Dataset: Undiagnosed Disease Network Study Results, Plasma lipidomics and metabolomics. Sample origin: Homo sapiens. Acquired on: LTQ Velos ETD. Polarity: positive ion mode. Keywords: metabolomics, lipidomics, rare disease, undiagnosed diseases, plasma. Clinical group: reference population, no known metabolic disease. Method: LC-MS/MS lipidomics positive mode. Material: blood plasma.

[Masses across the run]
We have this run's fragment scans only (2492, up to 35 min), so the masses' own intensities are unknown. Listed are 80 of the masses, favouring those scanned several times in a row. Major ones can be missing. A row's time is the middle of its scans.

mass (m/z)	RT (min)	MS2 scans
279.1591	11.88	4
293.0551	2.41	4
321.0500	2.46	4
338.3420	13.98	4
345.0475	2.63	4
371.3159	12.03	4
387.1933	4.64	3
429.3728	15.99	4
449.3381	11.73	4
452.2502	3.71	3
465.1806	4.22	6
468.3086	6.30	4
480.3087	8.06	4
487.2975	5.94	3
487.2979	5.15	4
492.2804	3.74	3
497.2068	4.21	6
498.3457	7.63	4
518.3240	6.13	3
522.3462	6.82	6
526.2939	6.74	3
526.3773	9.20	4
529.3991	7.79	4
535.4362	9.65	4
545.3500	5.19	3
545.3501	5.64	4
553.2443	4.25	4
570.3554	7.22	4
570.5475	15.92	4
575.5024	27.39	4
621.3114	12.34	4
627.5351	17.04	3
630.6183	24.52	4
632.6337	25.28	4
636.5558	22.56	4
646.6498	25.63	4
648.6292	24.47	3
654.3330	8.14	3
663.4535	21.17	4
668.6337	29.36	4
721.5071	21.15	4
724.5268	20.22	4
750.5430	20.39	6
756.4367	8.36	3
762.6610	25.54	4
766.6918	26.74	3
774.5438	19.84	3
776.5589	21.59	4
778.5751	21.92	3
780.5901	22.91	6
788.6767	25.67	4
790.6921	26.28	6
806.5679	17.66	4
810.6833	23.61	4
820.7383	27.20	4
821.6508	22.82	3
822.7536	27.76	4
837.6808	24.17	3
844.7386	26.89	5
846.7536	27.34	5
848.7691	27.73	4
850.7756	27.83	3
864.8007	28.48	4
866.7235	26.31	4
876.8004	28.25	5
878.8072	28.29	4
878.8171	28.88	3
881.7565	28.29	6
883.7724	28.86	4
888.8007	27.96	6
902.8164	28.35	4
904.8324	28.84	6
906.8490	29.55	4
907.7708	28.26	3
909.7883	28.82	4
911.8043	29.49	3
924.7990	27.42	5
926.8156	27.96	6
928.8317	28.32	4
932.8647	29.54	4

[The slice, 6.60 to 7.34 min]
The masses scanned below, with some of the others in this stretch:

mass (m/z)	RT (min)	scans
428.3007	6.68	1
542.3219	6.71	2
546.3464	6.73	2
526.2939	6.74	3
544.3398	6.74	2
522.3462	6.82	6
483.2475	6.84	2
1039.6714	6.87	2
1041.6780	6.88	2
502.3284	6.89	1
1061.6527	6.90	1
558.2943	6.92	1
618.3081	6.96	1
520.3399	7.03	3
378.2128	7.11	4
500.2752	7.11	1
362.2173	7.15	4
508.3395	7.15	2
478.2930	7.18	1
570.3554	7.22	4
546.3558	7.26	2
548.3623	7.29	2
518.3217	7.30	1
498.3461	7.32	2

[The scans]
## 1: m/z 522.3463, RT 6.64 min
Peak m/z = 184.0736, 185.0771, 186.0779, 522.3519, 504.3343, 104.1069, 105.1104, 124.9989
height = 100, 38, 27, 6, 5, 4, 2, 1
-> Tentatively the lipid LPC 18:2 (C26H50NO7P, [M+H]+). What was isolated is the M+2 isotope of that ion. Estimated probability 0.58.

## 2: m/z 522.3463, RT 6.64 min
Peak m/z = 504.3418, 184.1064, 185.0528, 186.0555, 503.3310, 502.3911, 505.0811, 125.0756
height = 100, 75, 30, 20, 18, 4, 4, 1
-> Ion formula probably C26H51NO7P+. What was isolated is the M+2 isotope of that ion.

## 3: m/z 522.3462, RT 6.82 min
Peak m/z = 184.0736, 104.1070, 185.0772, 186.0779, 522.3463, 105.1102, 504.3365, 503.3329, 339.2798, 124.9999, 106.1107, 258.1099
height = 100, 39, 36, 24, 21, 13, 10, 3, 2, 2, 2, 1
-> Likely the lipid LPC 18:2 (C26H50NO7P, [M+H]+). What was isolated is the M+2 isotope of that ion. Estimated probability 0.75.

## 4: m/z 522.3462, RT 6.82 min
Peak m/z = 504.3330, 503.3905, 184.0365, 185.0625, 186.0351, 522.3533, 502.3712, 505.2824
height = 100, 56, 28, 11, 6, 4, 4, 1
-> Composition C26H51NO7P+; not identified further. What was isolated is the M+2 isotope of that ion.

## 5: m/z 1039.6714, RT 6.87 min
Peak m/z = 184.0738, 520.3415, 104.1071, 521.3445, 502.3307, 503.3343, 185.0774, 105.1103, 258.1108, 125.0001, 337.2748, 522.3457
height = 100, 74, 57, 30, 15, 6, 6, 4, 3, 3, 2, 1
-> Ion formula probably C52H101N2O14P2+. Estimated probability 0.84.
Fragment ions: 184.0738 = C5H15NO4P+; 104.1071 = C5H14NO+

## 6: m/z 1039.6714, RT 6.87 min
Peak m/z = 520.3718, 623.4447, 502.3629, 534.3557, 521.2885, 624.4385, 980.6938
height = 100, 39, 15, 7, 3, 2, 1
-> Ion formula probably C52H101N2O14P2+. A better scan would help confirm this. Some main peaks are unassigned, so the spectrum may be mixed.

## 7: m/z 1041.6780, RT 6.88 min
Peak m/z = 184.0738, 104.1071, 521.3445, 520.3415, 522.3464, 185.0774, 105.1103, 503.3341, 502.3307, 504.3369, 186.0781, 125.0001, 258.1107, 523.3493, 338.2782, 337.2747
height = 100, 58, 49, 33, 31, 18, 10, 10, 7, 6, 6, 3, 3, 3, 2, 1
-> Ion formula probably C52H101N2O14P2+. What was isolated is the M+2 isotope of that ion. Estimated probability 0.79.

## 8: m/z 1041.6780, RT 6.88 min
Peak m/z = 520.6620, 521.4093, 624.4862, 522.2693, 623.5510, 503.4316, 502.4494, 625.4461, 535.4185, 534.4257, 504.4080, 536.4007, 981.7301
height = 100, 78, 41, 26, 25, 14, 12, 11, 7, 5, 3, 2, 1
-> Ion formula probably C52H101N2O14P2+. What was isolated is the M+2 isotope of that ion.

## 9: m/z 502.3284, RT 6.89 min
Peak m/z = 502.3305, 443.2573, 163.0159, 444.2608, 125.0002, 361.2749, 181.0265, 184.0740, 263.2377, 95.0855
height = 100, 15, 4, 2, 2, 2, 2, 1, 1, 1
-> Ion formula probably C26H49NO6P+. Estimated probability 0.88.
Fragment ions: 502.3305 = C26H49NO6P+ (precursor); 443.2573 = C23H40O6P+ loss of C3H9N; 361.2749 = C23H37O3+; 184.0740 = C5H15NO4P+; 181.0265 = C5H10O5P+; 163.0159 = C5H8O4P+; 125.0002 = C2H6O4P+

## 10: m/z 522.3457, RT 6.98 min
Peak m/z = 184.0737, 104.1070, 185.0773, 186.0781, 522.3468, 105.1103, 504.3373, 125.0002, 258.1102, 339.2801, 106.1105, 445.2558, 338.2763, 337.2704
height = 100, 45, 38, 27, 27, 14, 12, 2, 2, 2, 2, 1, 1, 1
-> Losses from the precursor: H2O to 504.3373. By mass alone: 104.1070 C5H14NO+. No formula scored well. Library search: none.

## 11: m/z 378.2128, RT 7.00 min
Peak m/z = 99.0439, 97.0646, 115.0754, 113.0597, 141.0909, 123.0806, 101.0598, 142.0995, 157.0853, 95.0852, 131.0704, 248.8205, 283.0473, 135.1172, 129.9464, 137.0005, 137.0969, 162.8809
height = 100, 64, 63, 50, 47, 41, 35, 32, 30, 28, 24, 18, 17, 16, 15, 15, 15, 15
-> Ion formula probably C17H32NO8+. A better scan would help confirm this. Estimated probability 0.73.
Fragment ions: 157.0853 = C8H13O3+; 141.0909 = C8H13O2+; 137.0969 = C9H13O+; 135.1172 = C10H15+; 131.0704 = C6H11O3+; 123.0806 = C8H11O+; 115.0754 = C6H11O2+; 113.0597 = C6H9O2+; 101.0598 = C5H9O2+; 99.0439 = C5H7O2+; 97.0646 = C6H9O+; 95.0852 = C7H11+

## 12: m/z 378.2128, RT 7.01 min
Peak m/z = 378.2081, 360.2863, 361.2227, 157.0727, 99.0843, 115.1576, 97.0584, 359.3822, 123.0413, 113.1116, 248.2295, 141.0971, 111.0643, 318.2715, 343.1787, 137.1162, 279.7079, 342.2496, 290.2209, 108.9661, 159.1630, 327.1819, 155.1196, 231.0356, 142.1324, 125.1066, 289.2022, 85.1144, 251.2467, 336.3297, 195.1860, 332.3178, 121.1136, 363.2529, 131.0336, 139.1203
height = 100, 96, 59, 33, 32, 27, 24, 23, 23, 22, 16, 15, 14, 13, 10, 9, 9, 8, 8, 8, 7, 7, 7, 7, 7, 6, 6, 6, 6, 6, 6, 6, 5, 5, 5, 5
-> Ion formula probably C17H32NO8+. A better scan would help confirm this.

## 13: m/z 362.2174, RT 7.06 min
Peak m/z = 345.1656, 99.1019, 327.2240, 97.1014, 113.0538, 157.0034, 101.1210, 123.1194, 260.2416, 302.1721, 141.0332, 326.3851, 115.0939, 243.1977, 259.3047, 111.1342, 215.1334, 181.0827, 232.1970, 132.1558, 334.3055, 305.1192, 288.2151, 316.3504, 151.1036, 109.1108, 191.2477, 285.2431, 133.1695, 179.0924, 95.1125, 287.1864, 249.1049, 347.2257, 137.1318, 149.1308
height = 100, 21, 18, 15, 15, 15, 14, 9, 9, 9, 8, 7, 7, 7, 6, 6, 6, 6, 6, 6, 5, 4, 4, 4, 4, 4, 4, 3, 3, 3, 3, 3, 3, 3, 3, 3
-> Composition C17H32NO7+; not identified further. A better scan would help confirm this.

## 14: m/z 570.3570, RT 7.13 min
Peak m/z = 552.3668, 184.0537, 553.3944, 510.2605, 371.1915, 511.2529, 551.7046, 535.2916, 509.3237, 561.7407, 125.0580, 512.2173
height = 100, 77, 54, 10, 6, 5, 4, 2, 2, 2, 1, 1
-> Ion formula probably C30H53NO7P+. A better scan would help confirm this. Some main peaks are unassigned, so the spectrum may be mixed.

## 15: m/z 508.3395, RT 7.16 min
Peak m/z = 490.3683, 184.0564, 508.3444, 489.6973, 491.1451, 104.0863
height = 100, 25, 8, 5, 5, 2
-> Ion formula probably C25H51NO7P+. A better scan would help confirm this. Some main peaks are unassigned, so the spectrum may be mixed.

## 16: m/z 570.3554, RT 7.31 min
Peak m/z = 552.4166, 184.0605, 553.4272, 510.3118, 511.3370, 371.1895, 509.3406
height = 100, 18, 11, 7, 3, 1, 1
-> Composition C30H53NO7P+; not identified further. A better scan would help confirm this. Some main peaks are unassigned, so the spectrum may be mixed.

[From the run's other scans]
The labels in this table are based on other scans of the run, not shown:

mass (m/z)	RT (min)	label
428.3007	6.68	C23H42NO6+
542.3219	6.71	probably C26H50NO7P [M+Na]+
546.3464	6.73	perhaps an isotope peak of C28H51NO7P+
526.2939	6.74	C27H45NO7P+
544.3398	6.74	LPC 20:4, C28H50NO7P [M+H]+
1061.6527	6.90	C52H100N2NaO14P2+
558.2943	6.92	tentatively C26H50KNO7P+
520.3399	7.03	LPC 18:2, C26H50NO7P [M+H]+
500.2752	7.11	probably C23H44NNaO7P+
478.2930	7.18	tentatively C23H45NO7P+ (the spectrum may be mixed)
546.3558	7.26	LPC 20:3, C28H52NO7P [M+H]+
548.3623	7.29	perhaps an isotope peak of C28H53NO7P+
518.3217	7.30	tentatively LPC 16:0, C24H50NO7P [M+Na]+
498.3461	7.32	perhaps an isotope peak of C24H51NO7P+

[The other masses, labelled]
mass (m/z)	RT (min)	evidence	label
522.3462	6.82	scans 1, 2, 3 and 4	perhaps an isotope peak of C26H51NO7P+
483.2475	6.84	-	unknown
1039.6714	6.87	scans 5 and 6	tentatively C52H101N2O14P2+
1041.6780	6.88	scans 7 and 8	perhaps an isotope peak of C52H101N2O14P2+
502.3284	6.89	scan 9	tentatively C26H49NO6P+
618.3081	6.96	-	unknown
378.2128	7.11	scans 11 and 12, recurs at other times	tentatively C17H32NO8+ (perhaps background, or a peak's tail)
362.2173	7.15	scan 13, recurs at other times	probably C17H32NO7+ (perhaps background, or a peak's tail)
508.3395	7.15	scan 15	tentatively C25H51NO7P+ (the spectrum may be mixed)
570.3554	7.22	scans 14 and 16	tentatively C30H53NO7P+ (the spectrum may be mixed)